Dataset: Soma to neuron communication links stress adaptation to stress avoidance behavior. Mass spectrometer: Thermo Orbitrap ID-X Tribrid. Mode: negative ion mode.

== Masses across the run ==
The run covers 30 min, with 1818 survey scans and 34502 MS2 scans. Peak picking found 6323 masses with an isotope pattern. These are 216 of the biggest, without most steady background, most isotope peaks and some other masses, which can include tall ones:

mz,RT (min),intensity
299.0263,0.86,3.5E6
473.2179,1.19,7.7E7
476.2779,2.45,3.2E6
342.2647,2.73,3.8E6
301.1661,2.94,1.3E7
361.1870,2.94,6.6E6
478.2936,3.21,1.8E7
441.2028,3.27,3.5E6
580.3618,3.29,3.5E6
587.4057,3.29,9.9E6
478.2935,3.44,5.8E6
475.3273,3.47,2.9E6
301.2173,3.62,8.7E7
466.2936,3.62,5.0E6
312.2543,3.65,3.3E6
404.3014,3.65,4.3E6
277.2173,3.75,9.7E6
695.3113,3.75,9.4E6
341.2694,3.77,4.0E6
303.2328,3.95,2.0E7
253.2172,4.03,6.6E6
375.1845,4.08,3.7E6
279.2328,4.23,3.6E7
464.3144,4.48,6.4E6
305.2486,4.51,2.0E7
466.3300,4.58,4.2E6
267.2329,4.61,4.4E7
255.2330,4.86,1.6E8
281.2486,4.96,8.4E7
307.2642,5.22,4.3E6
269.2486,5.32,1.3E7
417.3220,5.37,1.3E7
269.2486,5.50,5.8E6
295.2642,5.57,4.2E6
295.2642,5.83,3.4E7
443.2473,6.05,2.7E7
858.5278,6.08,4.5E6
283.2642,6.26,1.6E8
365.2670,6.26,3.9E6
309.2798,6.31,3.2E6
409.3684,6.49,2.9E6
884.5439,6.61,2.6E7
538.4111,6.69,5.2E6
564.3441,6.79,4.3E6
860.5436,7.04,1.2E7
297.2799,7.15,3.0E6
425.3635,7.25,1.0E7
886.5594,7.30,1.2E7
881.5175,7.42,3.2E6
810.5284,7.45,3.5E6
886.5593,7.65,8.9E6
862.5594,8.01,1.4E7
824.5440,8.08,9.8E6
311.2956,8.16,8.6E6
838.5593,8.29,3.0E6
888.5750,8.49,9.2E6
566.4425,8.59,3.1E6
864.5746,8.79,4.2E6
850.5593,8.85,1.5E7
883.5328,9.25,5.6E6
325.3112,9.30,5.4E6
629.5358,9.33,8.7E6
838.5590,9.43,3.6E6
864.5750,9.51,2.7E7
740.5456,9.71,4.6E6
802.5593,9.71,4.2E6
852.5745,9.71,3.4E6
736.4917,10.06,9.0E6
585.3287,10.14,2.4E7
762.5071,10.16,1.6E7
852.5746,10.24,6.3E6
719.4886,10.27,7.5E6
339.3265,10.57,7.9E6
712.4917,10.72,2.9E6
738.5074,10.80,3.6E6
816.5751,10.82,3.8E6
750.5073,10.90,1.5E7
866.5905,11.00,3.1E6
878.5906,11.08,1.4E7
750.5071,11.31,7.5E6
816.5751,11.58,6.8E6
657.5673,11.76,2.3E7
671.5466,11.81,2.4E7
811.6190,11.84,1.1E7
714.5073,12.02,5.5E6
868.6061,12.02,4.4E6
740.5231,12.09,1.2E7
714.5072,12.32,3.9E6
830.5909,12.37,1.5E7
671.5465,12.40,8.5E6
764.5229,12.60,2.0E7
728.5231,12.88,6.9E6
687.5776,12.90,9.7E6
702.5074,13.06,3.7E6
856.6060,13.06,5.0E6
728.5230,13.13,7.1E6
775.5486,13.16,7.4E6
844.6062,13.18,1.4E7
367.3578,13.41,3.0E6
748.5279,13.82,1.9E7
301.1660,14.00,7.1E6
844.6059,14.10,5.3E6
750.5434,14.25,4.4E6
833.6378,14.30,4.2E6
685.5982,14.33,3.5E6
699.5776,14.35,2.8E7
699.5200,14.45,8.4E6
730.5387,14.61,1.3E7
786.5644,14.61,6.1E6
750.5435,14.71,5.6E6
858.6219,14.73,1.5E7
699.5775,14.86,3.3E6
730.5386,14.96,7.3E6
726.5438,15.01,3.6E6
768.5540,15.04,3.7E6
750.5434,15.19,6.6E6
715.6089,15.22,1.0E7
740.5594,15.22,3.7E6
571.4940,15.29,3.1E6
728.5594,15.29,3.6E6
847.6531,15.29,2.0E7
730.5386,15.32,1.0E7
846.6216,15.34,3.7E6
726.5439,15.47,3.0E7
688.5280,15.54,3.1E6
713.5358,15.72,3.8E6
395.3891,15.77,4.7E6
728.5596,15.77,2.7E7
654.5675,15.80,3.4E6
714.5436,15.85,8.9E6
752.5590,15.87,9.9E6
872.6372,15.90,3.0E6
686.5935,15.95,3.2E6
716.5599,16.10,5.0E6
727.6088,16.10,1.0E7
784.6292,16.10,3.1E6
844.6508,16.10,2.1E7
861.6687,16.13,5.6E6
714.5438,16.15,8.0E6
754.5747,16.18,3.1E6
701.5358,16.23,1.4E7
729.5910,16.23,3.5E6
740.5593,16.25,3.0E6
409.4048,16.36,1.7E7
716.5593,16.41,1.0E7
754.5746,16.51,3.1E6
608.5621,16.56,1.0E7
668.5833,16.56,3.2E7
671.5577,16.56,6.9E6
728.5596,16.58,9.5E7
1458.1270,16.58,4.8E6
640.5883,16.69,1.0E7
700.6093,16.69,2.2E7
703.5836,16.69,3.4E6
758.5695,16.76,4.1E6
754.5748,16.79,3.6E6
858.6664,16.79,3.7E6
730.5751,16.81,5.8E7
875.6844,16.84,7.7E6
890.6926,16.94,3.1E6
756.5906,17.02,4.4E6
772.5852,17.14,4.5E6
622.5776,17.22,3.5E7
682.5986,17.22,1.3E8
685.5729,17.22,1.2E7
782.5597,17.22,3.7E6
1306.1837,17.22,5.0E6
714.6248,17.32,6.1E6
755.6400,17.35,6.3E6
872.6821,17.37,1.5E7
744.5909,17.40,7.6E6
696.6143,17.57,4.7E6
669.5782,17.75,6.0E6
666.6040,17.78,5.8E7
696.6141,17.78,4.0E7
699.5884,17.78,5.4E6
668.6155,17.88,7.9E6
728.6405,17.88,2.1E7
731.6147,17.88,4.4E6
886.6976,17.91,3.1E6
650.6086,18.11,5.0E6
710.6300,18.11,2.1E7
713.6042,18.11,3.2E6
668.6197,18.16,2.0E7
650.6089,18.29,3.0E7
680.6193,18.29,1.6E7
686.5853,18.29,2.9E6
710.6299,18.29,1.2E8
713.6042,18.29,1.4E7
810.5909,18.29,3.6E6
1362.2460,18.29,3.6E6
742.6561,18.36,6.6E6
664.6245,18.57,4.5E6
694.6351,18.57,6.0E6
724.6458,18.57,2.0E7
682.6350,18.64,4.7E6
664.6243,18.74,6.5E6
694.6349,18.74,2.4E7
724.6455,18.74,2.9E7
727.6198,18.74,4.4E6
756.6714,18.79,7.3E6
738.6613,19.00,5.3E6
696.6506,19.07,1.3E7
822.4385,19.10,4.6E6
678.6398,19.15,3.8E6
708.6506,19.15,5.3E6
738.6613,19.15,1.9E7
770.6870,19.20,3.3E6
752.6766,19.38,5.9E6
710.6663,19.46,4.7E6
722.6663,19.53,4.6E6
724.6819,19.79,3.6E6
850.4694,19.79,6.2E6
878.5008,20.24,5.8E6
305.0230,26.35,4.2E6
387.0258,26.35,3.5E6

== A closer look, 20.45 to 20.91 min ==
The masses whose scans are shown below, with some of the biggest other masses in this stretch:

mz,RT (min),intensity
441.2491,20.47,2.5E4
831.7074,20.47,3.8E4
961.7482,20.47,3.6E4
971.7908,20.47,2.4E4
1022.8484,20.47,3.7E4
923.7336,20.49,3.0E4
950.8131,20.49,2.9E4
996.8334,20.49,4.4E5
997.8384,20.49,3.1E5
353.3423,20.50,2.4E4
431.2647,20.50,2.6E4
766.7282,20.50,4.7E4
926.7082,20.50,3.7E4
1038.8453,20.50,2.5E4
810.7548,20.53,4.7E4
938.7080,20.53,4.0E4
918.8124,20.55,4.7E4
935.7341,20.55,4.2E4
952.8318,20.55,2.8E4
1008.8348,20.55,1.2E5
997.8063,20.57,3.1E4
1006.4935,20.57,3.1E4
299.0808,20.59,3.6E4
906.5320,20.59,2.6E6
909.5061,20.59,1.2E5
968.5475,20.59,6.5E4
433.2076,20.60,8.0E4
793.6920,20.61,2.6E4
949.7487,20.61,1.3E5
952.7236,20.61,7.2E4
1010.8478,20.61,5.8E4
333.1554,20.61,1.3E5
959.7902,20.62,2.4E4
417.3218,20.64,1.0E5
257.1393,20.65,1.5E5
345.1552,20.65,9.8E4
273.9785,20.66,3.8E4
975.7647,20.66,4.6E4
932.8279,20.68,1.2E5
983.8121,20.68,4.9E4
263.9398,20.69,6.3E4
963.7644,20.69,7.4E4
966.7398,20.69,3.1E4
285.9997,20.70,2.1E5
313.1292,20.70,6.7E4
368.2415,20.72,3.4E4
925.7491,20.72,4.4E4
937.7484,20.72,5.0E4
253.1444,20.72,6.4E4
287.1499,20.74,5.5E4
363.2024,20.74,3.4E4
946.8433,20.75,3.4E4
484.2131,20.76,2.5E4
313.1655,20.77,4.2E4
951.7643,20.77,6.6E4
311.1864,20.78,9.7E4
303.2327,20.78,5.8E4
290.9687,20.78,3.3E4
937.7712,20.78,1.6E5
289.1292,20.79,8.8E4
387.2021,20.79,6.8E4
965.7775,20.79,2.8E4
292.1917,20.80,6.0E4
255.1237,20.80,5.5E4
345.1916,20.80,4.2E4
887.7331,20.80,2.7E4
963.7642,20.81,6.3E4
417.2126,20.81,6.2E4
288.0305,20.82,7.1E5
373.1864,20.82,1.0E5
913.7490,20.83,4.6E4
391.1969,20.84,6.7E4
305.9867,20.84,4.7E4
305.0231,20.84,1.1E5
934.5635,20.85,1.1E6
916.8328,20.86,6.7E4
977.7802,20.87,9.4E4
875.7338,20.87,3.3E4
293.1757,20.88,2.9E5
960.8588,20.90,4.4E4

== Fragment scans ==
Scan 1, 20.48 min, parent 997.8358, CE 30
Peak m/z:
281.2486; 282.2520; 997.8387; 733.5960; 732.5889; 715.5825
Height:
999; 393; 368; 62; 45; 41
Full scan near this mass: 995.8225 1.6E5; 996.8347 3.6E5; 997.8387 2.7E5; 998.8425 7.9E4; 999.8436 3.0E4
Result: Tentatively CCCCCCC=CCCCCCCCCCC(=O)OC(COCCCCCCCCCCCCCCCCCCCCCC)COP(=O)(O)OCCNC(=O)CCCCCCCCCCCCC or a related isomer (C59H116NO8P, [M-H]-). (p = 0.51) Class: Glycerophospholipids. The selected precursor is its M+1 isotope peak.

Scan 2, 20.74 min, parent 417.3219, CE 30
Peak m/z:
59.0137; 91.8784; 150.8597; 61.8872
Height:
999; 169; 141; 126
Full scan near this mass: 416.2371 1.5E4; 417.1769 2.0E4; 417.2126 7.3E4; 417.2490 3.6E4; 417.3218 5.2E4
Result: Best ion formula, uncertain: C23H45O6-. (p = 0.90) The spectrum may be mixed.
Peaks: 59.0137 C2H3O2-

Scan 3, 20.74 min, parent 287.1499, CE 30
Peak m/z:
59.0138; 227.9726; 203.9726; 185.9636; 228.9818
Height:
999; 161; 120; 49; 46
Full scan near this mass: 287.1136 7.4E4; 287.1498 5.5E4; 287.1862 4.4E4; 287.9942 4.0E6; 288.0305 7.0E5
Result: Best ion formula, uncertain: C14H23O6-. (p = 0.57) The spectrum may be mixed.
Peaks: 59.0138 C2H3O2-

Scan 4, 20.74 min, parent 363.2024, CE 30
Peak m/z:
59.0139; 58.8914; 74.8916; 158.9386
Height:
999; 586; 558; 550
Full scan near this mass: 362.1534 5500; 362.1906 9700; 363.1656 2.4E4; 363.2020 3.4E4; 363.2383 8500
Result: Best ion formula, uncertain: C17H31O8-. This scan alone may not settle the call. Much of the strong signal is not assigned to this ion.

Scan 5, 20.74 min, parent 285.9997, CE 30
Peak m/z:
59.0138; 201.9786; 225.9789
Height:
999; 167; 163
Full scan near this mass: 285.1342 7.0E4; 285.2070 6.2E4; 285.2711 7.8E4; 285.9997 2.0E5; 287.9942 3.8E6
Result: Formula candidates: C6H10ClN3O6P- 0.25; C7H10Cl2N3O5- 0.22; C5H10N3O7P2- 0.13. The spectrum may be mixed.

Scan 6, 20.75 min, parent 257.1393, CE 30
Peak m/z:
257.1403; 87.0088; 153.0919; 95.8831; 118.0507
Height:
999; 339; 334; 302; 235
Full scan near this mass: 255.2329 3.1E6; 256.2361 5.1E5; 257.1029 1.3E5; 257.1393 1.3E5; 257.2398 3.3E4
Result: The ion is C13H21O5-. This scan alone may not settle the call. (p = 0.95) The spectrum may be mixed.
Peaks: 87.0088 C3H3O3-; 153.0919 C9H13O2-; 257.1403 C13H21O5- (precursor)

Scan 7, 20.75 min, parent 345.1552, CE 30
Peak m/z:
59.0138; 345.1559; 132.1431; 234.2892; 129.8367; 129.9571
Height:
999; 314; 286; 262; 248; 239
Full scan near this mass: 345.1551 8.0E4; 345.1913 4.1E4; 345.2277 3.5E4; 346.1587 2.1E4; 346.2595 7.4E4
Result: The ion is C16H25O8-. This scan alone may not settle the call. The spectrum may be mixed.

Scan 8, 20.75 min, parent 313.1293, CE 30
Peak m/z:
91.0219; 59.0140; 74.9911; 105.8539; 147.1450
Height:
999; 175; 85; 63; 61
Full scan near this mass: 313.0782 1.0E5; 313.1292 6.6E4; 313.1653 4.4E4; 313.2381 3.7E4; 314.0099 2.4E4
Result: Best ion formula, uncertain: C15H21O7-. This ion alone may not settle the call. Much of the strong signal is not assigned to this ion. The spectrum may be mixed.

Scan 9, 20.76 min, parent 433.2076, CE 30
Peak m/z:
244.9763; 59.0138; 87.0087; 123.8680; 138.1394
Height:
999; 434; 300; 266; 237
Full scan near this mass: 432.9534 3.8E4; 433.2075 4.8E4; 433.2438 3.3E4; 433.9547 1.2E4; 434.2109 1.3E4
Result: Best ion formula, uncertain: C20H33O10-. This scan alone may not settle the call. Much of the strong signal is not assigned to this ion. The spectrum may be mixed.

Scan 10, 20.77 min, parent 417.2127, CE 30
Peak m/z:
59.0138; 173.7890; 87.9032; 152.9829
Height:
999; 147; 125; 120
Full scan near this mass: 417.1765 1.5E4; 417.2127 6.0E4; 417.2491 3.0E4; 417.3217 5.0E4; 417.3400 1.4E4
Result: Best ion formula, uncertain: C20H33O9-. This scan alone may not settle the call. (p = 0.80) The spectrum may be mixed.
Peaks: 59.0138 C2H3O2-

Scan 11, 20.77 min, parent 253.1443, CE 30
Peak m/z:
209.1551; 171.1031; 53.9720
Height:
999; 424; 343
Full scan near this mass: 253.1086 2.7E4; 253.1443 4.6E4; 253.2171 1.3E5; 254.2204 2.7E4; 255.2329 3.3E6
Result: Ion C14H21O4-, likely [M-H]- of C14H22O4; structure open. (p = 0.83) The spectrum may be mixed.
Chance of each structure for C14H22O4 [M-H]-: C=C1C(=O)OC(CCCCCCCC)C1C(=O)O, p=0.26; 4-methyl-2-octyl-5-oxo-2H-furan-3-carboxylic acid, CCCCCCCCC1OC(=O)C(C)=C1C(=O)O, p=0.06; something else, p=0.68
Peaks: 171.1031 C9H15O3-; 209.1551 C13H21O2-

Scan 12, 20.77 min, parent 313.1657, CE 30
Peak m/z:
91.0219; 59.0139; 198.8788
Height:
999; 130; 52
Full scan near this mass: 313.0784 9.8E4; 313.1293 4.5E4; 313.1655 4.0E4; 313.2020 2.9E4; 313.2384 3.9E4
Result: Best ion formula, uncertain: C16H25O6-. This ion alone may not settle the call. Much of the strong signal is not assigned to this ion. The spectrum may be mixed.

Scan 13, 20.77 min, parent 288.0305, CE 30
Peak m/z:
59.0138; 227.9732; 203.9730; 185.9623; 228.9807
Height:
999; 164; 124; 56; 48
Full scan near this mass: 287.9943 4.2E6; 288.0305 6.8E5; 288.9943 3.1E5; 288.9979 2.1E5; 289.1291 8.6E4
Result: Formula candidates: C7H15NO7PS- 0.10. The spectrum may be mixed.

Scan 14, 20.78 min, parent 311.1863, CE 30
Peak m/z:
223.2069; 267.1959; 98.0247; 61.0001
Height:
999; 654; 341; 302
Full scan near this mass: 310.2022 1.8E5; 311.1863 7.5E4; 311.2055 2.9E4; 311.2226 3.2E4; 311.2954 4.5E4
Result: Ion C17H27O5-, likely [M-H]- of C17H28O5; structure open. (p = 0.77) The spectrum may be mixed.
Chance of each structure for C17H28O5 [M-H]-: COC(C)(C)CCCC(C)CC=C(C(=O)O)C(C)=CC(=O)O, p=0.38; 5-oxo-2-(1-oxododecan-2-yl)oxolane-2-carboxylic acid, CCCCCCCCCCC(C=O)C1(C(=O)O)CCC(=O)O1, p=0.03; something else, p=0.59
Peaks: 223.2069 C15H27O-; 267.1959 C16H27O3-

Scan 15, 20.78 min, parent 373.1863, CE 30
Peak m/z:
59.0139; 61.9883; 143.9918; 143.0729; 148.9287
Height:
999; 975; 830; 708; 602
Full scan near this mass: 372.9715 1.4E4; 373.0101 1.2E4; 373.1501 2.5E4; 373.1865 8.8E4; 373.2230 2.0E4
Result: Best ion formula, uncertain: C18H29O8-. Much of the strong signal is not assigned to this ion.

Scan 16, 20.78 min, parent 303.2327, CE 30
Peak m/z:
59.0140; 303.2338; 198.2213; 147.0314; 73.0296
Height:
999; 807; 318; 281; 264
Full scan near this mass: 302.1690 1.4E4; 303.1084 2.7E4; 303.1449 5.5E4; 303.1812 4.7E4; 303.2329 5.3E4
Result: Ion C20H31O2-, likely [M-H]- of C20H32O2; structure open. (p = 0.72) The spectrum may be mixed.
Peaks: 59.0140 C2H3O2-; 73.0296 C3H5O2-; 303.2338 C20H31O2- (precursor)

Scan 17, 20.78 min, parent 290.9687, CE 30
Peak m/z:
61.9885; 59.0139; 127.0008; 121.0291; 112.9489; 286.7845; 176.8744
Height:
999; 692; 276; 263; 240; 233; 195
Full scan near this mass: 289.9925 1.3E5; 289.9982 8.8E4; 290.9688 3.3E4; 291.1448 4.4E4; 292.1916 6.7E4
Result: Formula candidates: C8H5Cl2N4O4- 0.31. The spectrum may be mixed.

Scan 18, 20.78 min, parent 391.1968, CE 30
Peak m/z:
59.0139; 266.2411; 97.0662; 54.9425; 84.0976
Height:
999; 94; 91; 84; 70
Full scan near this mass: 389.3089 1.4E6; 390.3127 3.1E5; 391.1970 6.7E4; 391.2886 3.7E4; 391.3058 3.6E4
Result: Best ion formula, uncertain: C18H31O9-. (p = 0.64) The spectrum may be mixed.
Peaks: 59.0139 C2H3O2-; 97.0662 C6H9O-

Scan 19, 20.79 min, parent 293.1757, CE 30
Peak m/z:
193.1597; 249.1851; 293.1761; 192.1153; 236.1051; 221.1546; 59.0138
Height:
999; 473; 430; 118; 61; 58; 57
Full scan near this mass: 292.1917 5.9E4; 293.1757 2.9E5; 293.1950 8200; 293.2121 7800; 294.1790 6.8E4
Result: Ion C17H25O4-, likely [M-H]- of C17H26O4; structure open. (p = 0.83).
Peaks: 59.0138 C2H3O2-; 192.1153 C12H16O2-•; 193.1597 C13H21O-; 221.1546 C14H21O2-; 249.1851 C16H25O2-; 293.1761 C17H25O4- (precursor)

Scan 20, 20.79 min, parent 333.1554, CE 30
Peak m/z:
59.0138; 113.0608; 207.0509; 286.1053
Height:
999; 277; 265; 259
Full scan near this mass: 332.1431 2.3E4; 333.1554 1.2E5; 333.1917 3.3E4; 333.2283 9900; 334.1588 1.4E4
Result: Best ion formula, uncertain: C15H25O8-. (p = 0.64).
Peaks: 59.0138 C2H3O2-; 113.0608 C6H9O2-; 207.0509 C7H11O7-; 286.1053 C13H18O7-•

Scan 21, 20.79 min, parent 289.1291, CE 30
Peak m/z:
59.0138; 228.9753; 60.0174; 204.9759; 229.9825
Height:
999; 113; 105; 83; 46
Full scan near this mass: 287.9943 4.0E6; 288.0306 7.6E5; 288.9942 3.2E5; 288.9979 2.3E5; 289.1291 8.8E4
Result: Best ion formula, uncertain: C13H21O7-. This ion alone may not settle the call. (p = 0.85) The spectrum may be mixed.
Peaks: 59.0138 C2H3O2-

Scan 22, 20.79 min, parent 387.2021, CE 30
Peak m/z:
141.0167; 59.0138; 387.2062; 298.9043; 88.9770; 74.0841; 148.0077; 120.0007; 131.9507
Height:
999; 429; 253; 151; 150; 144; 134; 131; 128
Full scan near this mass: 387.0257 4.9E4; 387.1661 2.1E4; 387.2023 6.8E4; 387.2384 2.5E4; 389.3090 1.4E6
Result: Best ion formula, uncertain: C19H31O8-. This ion alone may not settle the call. Much of the strong signal is not assigned to this ion. The spectrum may be mixed.

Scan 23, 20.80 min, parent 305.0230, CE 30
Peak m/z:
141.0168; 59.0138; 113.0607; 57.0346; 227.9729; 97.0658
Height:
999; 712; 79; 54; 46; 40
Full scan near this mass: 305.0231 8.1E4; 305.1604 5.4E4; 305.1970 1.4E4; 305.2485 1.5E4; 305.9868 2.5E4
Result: Likely salt cluster ion: C8H12O8Na3-. (p = 0.97) The spectrum may be mixed.

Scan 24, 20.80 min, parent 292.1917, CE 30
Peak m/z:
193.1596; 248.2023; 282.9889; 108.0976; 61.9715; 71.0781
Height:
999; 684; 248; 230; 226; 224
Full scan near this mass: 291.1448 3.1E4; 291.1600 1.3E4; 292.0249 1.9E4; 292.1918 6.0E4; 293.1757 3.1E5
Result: Best ion formula, uncertain: C17H26NO3-. (p = 0.65).
Peaks: 193.1596 C13H21O-; 248.2023 C16H26NO-

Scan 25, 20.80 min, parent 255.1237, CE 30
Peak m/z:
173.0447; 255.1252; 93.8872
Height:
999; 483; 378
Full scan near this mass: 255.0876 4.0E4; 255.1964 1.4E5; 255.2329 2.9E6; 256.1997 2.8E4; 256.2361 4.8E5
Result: The ion is C13H19O5-. This scan alone may not settle the call. (p = 0.98) The spectrum may be mixed.
Peaks: 173.0447 C7H9O5-; 255.1252 C13H19O5- (precursor)

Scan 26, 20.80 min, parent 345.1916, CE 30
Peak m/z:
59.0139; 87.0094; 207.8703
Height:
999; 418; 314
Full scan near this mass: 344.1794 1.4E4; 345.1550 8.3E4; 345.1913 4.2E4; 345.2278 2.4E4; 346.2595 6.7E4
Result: Best ion formula, uncertain: C17H29O7-. (p = 0.89) The spectrum may be mixed.
Peaks: 59.0139 C2H3O2-; 87.0094 C3H3O3-

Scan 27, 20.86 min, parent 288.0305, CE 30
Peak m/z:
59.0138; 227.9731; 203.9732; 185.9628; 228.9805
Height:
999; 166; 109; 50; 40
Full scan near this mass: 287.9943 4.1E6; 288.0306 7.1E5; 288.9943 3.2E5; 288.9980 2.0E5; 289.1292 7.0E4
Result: Formula candidates: C11H12Cl2N3O2- 0.08. The spectrum may be mixed.

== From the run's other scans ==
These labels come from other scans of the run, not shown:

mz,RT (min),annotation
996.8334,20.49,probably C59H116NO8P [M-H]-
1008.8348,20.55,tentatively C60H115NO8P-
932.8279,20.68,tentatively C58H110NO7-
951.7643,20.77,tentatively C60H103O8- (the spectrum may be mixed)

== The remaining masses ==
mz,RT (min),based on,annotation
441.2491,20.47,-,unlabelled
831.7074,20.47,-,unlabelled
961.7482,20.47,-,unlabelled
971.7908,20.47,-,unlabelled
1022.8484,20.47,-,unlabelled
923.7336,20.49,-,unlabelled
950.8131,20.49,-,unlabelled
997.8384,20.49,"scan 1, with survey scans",probably an isotope peak of 996.8334
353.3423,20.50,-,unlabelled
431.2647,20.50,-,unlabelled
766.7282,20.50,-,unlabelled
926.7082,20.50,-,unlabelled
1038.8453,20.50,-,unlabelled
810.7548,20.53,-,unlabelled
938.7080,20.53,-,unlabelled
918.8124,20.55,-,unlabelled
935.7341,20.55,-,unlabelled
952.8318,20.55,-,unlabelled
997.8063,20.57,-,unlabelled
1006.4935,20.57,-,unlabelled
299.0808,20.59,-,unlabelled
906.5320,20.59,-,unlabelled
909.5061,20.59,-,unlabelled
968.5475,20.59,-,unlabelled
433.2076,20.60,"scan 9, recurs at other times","tentatively C20H33O10- (the spectrum may be mixed) (perhaps background, or a peak's tail)"
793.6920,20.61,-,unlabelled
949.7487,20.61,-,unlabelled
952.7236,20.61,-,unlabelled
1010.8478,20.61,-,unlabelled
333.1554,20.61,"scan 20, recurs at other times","tentatively C15H25O8- (perhaps background, or a peak's tail)"
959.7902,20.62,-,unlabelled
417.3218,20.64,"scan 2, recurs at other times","tentatively C23H45O6- (the spectrum may be mixed) (perhaps background, or a peak's tail)"
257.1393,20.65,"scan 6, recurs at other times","probably C13H21O5- (the spectrum may be mixed) (perhaps background, or a peak's tail)"
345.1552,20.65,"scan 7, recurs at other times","probably C16H25O8- (the spectrum may be mixed) (perhaps background, or a peak's tail)"
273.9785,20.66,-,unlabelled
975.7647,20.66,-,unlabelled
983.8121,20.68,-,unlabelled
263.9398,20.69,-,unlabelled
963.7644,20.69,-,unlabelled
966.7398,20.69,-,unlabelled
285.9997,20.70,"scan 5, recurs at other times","unlabelled (perhaps background, or a peak's tail)"
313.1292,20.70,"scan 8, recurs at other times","tentatively C15H21O7- (the spectrum may be mixed) (perhaps background, or a peak's tail)"
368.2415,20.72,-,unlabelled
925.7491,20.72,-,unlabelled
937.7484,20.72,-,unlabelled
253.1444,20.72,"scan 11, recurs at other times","probably C14H22O4 [M-H]- (the spectrum may be mixed) (perhaps background, or a peak's tail)"
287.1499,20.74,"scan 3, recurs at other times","tentatively C14H23O6- (the spectrum may be mixed) (perhaps background, or a peak's tail)"
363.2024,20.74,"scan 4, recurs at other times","tentatively C17H31O8- (the spectrum may be mixed) (perhaps background, or a peak's tail)"
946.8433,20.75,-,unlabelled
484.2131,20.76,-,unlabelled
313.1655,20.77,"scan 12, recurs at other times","tentatively C16H25O6- (the spectrum may be mixed) (perhaps background, or a peak's tail)"
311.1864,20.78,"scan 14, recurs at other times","probably C17H28O5 [M-H]- (the spectrum may be mixed) (perhaps background, or a peak's tail)"
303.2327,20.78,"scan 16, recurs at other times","probably C20H32O2 [M-H]- (the spectrum may be mixed) (perhaps background, or a peak's tail)"
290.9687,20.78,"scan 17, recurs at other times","unlabelled (perhaps background, or a peak's tail)"
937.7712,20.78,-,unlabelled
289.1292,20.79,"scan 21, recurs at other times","tentatively C13H21O7- (the spectrum may be mixed) (perhaps background, or a peak's tail)"
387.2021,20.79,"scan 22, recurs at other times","tentatively C19H31O8- (the spectrum may be mixed) (perhaps background, or a peak's tail)"
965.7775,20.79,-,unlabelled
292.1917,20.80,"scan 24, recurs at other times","tentatively C17H26NO3- (perhaps background, or a peak's tail)"
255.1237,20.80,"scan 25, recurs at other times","probably C13H19O5- (the spectrum may be mixed) (perhaps background, or a peak's tail)"
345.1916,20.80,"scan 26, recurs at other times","tentatively C17H29O7- (the spectrum may be mixed) (perhaps background, or a peak's tail)"
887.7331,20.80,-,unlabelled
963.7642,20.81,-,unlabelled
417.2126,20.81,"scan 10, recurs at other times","tentatively C20H33O9- (the spectrum may be mixed) (perhaps background, or a peak's tail)"
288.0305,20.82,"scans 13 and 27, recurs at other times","unlabelled (perhaps background, or a peak's tail)"
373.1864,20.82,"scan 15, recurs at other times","tentatively C18H29O8- (the spectrum may be mixed) (perhaps background, or a peak's tail)"
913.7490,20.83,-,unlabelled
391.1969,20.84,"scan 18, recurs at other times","tentatively C18H31O9- (the spectrum may be mixed) (perhaps background, or a peak's tail)"
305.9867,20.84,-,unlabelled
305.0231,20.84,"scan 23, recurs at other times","probably a salt cluster ion (perhaps background, or a peak's tail)"
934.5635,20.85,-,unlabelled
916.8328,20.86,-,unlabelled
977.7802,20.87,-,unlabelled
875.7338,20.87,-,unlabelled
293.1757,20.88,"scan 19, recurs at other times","probably C17H26O4 [M-H]- (perhaps background, or a peak's tail)"
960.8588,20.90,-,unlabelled